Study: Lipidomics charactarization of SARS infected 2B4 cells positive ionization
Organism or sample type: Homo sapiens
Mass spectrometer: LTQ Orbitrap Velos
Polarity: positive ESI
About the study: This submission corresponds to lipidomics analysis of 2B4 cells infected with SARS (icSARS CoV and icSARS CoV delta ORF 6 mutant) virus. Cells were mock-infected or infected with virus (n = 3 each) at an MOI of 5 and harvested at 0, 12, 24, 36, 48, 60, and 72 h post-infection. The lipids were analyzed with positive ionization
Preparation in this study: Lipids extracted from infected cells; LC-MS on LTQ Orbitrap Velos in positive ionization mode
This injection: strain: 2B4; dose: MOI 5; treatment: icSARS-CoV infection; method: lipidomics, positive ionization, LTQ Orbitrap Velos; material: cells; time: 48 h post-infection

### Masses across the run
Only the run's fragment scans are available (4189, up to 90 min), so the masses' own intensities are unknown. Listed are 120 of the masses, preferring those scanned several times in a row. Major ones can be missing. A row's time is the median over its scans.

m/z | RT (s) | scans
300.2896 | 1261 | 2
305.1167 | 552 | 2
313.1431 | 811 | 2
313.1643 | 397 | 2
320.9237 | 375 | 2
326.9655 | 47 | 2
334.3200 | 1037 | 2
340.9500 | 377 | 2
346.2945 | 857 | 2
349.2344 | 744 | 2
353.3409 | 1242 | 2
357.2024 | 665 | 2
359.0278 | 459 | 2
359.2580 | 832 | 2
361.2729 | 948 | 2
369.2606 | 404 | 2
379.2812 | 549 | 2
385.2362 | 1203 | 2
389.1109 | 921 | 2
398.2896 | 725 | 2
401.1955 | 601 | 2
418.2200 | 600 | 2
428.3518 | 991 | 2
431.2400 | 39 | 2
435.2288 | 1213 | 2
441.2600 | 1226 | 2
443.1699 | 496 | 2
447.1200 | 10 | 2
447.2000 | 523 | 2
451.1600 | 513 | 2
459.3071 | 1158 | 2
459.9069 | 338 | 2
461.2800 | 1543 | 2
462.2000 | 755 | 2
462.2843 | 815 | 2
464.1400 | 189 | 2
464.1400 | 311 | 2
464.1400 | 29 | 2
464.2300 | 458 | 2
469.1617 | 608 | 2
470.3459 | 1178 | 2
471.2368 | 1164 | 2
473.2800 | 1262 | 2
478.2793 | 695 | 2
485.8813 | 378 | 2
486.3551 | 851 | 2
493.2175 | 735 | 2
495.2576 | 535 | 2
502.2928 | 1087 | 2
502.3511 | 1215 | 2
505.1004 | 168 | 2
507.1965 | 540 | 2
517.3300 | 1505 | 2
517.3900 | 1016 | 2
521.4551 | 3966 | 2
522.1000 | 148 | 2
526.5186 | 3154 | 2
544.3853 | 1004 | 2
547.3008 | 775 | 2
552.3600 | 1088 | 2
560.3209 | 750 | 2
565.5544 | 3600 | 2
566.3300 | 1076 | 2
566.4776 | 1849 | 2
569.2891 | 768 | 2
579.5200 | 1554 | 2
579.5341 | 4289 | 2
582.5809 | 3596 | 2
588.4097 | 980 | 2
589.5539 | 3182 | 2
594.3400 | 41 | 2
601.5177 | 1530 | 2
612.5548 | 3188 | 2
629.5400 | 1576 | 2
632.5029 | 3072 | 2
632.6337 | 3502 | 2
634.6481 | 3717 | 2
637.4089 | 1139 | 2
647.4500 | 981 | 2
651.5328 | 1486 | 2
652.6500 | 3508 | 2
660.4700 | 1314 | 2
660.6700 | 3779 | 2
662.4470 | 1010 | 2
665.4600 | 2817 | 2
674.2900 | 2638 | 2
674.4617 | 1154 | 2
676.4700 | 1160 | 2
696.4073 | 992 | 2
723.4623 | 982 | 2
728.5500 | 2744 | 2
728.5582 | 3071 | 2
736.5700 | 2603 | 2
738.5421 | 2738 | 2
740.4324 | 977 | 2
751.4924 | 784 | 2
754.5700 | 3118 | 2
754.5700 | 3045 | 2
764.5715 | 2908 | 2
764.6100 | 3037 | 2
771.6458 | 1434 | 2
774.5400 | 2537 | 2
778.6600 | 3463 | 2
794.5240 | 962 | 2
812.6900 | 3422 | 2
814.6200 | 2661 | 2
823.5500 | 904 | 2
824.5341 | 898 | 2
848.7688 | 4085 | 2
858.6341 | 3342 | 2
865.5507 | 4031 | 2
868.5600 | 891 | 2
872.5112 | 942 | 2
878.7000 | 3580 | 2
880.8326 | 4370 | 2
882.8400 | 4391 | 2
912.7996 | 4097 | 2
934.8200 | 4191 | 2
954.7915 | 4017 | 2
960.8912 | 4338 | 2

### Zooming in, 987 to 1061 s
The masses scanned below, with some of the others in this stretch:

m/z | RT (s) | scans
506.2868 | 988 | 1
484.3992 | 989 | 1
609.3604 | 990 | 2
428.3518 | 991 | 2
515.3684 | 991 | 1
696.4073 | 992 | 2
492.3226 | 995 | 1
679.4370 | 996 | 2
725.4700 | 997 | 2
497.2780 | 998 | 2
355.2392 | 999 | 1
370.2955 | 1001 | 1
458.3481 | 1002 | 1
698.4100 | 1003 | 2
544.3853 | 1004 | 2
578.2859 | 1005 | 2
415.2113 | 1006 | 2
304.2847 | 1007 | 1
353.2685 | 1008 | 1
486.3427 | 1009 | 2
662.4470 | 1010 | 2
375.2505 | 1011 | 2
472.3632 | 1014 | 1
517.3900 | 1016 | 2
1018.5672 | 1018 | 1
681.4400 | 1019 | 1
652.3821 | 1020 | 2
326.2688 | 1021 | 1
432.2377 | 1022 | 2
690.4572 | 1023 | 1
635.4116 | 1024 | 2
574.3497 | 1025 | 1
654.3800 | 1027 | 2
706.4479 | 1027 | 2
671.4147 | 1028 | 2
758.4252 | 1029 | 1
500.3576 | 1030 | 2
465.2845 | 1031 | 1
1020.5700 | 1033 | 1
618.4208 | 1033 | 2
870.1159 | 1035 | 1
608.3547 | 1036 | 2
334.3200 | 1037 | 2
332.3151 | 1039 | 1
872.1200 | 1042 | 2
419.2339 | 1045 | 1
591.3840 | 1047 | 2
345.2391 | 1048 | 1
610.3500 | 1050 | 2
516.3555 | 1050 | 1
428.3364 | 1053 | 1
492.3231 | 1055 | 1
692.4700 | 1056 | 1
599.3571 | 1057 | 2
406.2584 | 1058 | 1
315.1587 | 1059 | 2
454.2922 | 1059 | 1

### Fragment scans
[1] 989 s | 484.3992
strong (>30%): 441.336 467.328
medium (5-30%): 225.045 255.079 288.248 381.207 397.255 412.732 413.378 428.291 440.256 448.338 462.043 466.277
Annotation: Tentative composition C28H54NO5+. This scan alone may not settle the call. Some main peaks are unassigned, so the spectrum may be mixed.

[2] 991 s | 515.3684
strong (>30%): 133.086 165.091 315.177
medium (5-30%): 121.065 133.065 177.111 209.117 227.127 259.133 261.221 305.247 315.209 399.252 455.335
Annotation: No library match. No formula scored well. Small ions: 121.065 C8H9O+.

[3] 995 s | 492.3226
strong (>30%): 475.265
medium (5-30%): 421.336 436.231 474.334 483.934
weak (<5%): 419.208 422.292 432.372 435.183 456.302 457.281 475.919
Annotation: Tentative composition C28H47NO4P+. Another ion of the same compound would help confirm this. Some main peaks are unassigned, so the spectrum may be mixed.

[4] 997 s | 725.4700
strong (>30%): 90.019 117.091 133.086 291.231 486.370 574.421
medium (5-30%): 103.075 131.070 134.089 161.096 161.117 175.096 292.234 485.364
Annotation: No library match. No formula scored well. Small ions: 131.070 C6H11O3+, 117.091 C6H13O2+.

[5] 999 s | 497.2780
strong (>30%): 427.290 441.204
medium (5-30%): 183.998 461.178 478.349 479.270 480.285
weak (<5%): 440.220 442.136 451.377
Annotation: Composition C28H43NaO4P+; not identified further. Another ion of the same compound would help confirm this. Some main peaks are unassigned, so the spectrum may be mixed.

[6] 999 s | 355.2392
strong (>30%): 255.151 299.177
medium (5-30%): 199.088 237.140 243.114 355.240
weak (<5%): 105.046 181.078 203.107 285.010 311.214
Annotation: Likely calcium adduct ion: CaC18H37NO3+. Estimated probability 0.71.

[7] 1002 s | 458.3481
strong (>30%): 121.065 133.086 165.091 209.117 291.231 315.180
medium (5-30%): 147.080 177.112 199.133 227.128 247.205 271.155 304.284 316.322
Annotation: Tentatively CCCCCCC(C)(C)c1ccc(OCCOCCOCCOCCOCCO)cc1 or a related isomer (C25H44O6, [M+NH4]+). Estimated probability 0.52.
Peak assignments: m/z 316.322 C19H42NO2+; m/z 315.180 C16H27O6+; m/z 304.284 C17H38NO3+; m/z 271.155 C14H23O5+; m/z 247.205 C17H27O+; m/z 227.128 C12H19O4+; m/z 209.117 C12H17O3+; m/z 199.133 C11H19O3+; m/z 165.091 C10H13O2+; m/z 147.080 C10H11O+; m/z 121.065 C8H9O+
Structure candidates for C25H44O6 [M+NH4]+, most likely first: CCCCCCC(C)(C)c1ccc(OCCOCCOCCOCCOCCO)cc1: 0.32; CCCCCCCCCc1ccc(OCCOCCOCCOCCOCCO)cc1: 0.11; CCCCCC(C)(CC)c1ccc(OCCOCCOCCOCCOCCO)cc1: 0.04; CCC(C)CCC(CC)c1ccc(OCCOCCOCCOCCOCCO)cc1: 0.04; none of these: 0.49

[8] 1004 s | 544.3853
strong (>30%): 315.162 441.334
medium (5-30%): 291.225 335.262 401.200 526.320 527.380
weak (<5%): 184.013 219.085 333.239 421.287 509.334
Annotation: Tentative composition C29H54NO8+. This scan alone may not settle the call.

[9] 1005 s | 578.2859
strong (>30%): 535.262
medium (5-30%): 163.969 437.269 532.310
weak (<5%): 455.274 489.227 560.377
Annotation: Composition C28H46NNaO8P+; not identified further. This scan alone may not settle the call. Some main peaks are unassigned, so the spectrum may be mixed.

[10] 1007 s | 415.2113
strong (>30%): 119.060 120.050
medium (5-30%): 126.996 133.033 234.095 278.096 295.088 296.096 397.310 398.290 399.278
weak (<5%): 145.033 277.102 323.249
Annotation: Composition C24H31O6+; not identified further. This scan alone may not settle the call. Some main peaks are unassigned, so the spectrum may be mixed.

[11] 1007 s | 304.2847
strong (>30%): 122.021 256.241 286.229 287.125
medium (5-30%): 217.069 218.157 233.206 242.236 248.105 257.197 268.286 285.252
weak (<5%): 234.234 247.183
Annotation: Composition C17H38NO3+; not identified further. This scan alone may not settle the call. Some main peaks are unassigned, so the spectrum may be mixed.

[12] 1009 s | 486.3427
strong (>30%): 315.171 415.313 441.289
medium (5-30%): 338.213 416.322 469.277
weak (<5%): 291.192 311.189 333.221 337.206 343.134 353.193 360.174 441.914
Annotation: Tentative composition C26H48NO7+. This scan alone may not settle the call.

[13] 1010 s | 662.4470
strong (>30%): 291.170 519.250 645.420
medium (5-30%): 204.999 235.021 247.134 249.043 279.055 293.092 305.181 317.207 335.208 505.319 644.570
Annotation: Composition C34H64NO11+; not identified further. This scan alone may not settle the call.

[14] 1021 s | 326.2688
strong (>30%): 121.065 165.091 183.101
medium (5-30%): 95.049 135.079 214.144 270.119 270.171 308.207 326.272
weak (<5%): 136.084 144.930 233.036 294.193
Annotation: Tentative composition C19H36NO3+. Estimated probability 0.57.
Peak assignments: m/z 326.272 C19H36NO3+ (precursor); m/z 214.144 C11H20NO3+; m/z 183.101 C10H15O3+; m/z 165.091 C10H13O2+; m/z 121.065 C8H9O+; m/z 95.049 C6H7O+
Structure candidates for C19H32O3 [M+NH4]+, most likely first: 2-[2-(4-nonylphenoxy)ethoxy]ethanol, CCCCCCCCCc1ccc(OCCOCCO)cc1: 0.28; none of these: 0.72

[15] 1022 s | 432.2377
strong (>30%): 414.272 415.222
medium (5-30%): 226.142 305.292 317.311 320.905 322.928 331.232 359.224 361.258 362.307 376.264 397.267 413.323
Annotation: Tentative composition C24H34NO6+. This scan alone may not settle the call. Some main peaks are unassigned, so the spectrum may be mixed.

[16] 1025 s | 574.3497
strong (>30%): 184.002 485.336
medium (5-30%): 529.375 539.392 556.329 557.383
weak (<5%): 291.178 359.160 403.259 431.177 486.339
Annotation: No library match. Ranked ion formulas (unconfirmed): C29H53NO8P+ 0.45.

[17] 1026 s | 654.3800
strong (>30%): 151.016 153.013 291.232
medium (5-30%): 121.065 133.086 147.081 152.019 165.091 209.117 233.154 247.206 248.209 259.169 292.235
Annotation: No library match. No formula scored well. Small ions: 133.086 C6H13O3+, 121.065 C8H9O+.

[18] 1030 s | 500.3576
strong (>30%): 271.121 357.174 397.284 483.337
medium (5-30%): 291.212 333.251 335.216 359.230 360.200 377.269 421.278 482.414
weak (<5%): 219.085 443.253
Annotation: Composition C27H50NO7+; not identified further. This scan alone may not settle the call.

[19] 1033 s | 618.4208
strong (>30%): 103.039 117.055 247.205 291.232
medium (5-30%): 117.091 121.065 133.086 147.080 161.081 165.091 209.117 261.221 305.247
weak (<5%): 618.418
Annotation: Tentatively CCCCCCCCCc1ccc(OCCOCCOCCOCCOCCOCCOCCOCC(=O)OC)cc1 or a related isomer (C32H56O10, [M+NH4]+). Estimated probability 0.52.
Peak assignments: m/z 618.418 C32H60NO10+ (precursor); m/z 305.247 C20H33O2+; m/z 291.232 C19H31O2+; m/z 261.221 C18H29O+; m/z 247.205 C17H27O+; m/z 209.117 C12H17O3+; m/z 165.091 C10H13O2+; m/z 161.081 C7H13O4+; m/z 147.080 C10H11O+; m/z 133.086 C6H13O3+; m/z 121.065 C8H9O+; m/z 117.091 C6H13O2+; m/z 117.055 C5H9O3+; m/z 103.039 C4H7O3+
Structure candidates for C32H56O10 [M+NH4]+, most likely first: CCCCCCCCCc1ccc(OCCOCCOCCOCCOCCOCCOCCOCC(=O)OC)cc1: 0.35; CCCCCCCCCc1ccc(OCCOCCOCCOCCOCCOCCOCCOCCC(=O)O)cc1: 0.23; none of these: 0.42

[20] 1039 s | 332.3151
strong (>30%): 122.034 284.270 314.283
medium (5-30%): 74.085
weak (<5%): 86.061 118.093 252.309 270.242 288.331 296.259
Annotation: Tentative composition C19H42NO3+. This scan alone may not settle the call. Estimated probability 0.71.
Structure candidates for C19H38O3 [M+NH4]+, most likely first: methyl 8-hydroxyoctadecanoate, CCCCCCCCCCC(O)CCCCCCC(=O)OC: 0.08; methyl 10-hydroxyoctadecanoate, CCCCCCCCC(O)CCCCCCCCC(=O)OC: 0.05; methyl (9R)-9-hydroxyoctadecanoate, CCCCCCCCCC(O)CCCCCCCC(=O)OC: 0.04; Octadecanoic acid, 7-hydroxy-, methyl ester, CCCCCCCCCCCC(O)CCCCCC(=O)OC: 0.04; methyl 13-hydroxyoctadecanoate, CCCCCC(O)CCCCCCCCCCCC(=O)OC: 0.03; none of these: 0.76

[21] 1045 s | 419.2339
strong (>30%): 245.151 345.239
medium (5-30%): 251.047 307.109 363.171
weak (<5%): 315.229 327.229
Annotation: Tentative composition C24H36O4P+. May be an in-source fragment.

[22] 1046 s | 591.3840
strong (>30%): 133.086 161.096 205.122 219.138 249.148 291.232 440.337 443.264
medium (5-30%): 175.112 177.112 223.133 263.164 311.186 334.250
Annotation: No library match. Ranked ion formulas (unconfirmed): C29H55N2O10+ 0.26. Small ions: 133.086 C6H13O3+. Often a marker: 133.086 (polyethylene glycol unit); isomers are possible.

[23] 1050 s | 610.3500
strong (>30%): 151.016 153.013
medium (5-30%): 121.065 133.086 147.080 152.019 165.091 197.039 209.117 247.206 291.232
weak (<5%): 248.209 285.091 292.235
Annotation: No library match. No formula scored well. Small ions: 133.086 C6H13O3+, 121.065 C8H9O+.

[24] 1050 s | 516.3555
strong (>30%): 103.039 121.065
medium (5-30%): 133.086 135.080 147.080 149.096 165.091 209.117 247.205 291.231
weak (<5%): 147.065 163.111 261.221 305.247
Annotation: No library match. Ranked ion formulas (unconfirmed): C26H51N3O5P+ 0.17. Small ions: 121.065 C8H9O+, 103.039 C4H7O3+.

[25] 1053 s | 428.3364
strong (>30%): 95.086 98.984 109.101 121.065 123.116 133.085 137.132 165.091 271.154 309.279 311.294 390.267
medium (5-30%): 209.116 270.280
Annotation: Tentative composition C24H46NO5+. Estimated probability 0.83.
Peak assignments: m/z 311.294 C20H39O2+; m/z 309.279 C20H37O2+; m/z 271.154 C14H23O5+; m/z 270.280 C17H36NO+; m/z 165.091 C10H13O2+; m/z 137.132 C10H17+; m/z 123.116 C9H15+; m/z 121.065 C8H9O+; m/z 109.101 C8H13+; m/z 95.086 C7H11+

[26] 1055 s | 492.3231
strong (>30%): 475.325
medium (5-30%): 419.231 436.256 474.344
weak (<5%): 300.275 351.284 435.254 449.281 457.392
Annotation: Tentative composition C28H47NO4P+. This scan alone may not settle the call.

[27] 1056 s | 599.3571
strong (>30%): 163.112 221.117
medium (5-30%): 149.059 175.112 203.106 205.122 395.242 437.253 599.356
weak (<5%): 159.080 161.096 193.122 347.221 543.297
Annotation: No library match. Ranked ion formulas (unconfirmed): C35H51O8+ 0.77. Top candidate: [M+H]+ of C35H50O8. If C35H51O8+: fragments: 543.297 C31H43O8+, 437.253 C24H37O7+, 395.242 C22H35O6+, 347.221 C21H31O4+, 221.117 C13H17O3+, 205.122 C13H17O2+, 203.106 C13H15O2+, 193.122 C12H17O2+, 175.112 C12H15O+, 163.112 C11H15O+, 149.059 C9H9O2+.

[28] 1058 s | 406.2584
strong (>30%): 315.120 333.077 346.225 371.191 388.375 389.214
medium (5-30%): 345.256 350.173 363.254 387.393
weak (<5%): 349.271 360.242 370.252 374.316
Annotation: Tentative composition C23H36NO5+. This scan alone may not settle the call. Some main peaks are unassigned, so the spectrum may be mixed.

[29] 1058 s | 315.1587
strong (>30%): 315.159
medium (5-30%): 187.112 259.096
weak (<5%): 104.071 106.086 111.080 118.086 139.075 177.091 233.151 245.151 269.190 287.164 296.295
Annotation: Tentative composition C19H23O4+. This scan alone may not settle the call. Estimated probability 0.83.
Peak assignments: m/z 315.159 C19H23O4+ (precursor); m/z 287.164 C18H23O3+; m/z 259.096 C15H15O4+; m/z 187.112 C13H15O+; m/z 177.091 C11H13O2+; m/z 139.075 C8H11O2+; m/z 111.080 C7H11O+

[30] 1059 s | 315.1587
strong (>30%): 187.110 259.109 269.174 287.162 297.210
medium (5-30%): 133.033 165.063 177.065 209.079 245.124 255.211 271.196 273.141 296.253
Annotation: Tentative composition C19H23O4+. This scan alone may not settle the call. Some main peaks are unassigned, so the spectrum may be mixed.

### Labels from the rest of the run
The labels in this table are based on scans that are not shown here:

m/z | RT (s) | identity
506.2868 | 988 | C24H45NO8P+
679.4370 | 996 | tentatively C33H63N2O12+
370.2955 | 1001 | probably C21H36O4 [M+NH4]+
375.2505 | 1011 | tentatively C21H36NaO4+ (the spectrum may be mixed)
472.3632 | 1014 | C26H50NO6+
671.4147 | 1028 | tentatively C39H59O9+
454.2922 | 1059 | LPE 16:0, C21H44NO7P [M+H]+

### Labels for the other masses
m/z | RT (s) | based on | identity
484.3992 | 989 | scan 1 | tentatively C28H54NO5+ (the spectrum may be mixed)
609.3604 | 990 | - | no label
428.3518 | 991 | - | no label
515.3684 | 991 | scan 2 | no label
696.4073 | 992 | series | likely an ethoxylated polymer, in a series with steps of C2H4O
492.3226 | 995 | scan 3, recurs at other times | tentatively C28H47NO4P+ (the spectrum may be mixed) (perhaps background, or a peak's tail)
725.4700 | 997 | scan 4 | no label
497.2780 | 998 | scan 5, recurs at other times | probably C28H43NaO4P+ (the spectrum may be mixed) (perhaps background, or a peak's tail)
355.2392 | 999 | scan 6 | probably a calcium adduct ion
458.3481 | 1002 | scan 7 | tentatively CCCCCCC(C)(C)c1ccc(OCCOCCOCCOCCOCCO)cc1 or an isomer, C25H44O6 [M+NH4]+, usually a lab contaminant
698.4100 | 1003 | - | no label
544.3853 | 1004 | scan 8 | tentatively C29H54NO8+, in a PEG-type series, so probably a contaminant
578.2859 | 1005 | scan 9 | probably C28H46NNaO8P+ (the spectrum may be mixed)
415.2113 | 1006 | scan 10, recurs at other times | probably C24H31O6+ (the spectrum may be mixed) (perhaps background, or a peak's tail)
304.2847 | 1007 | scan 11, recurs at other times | probably C17H38NO3+ (the spectrum may be mixed) (perhaps background, or a peak's tail)
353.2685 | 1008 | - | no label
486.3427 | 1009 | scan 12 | tentatively C26H48NO7+
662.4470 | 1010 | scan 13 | probably C34H64NO11+
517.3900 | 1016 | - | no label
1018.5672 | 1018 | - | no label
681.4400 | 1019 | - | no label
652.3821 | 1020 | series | likely an ethoxylated polymer, in a series with steps of C2H4O
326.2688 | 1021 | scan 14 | tentatively C19H36NO3+
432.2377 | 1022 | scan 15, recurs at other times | tentatively C24H34NO6+ (the spectrum may be mixed) (perhaps background, or a peak's tail)
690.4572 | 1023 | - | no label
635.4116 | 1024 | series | likely an ethoxylated polymer, in a series with steps of C2H4O
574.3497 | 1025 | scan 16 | no label
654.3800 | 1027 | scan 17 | no label
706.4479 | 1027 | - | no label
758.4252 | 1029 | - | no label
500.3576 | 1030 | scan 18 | probably C27H50NO7+, in a PEG-type series, so probably a contaminant
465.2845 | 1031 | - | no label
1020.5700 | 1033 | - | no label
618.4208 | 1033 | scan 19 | tentatively CCCCCCCCCc1ccc(OCCOCCOCCOCCOCCOCCOCCOCC(=O)OC)cc1 or an isomer, C32H56O10 [M+NH4]+, usually a lab contaminant
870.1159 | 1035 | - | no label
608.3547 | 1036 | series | likely an ethoxylated polymer, in a series with steps of C2H4O
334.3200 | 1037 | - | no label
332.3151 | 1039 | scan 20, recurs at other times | tentatively C19H42NO3+ (perhaps background, or a peak's tail)
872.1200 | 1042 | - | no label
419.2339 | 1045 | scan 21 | tentatively C24H36O4P+
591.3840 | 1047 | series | likely an ethoxylated polymer, in a series with steps of C2H4O
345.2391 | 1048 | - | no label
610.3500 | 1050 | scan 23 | no label
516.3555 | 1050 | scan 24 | no label
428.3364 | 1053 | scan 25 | tentatively C24H46NO5+
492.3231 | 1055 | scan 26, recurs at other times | tentatively C28H47NO4P+ (perhaps background, or a peak's tail)
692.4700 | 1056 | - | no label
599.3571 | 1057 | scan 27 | no label
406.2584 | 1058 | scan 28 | tentatively C23H36NO5+ (the spectrum may be mixed)
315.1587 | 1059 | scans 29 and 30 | tentatively C19H23O4+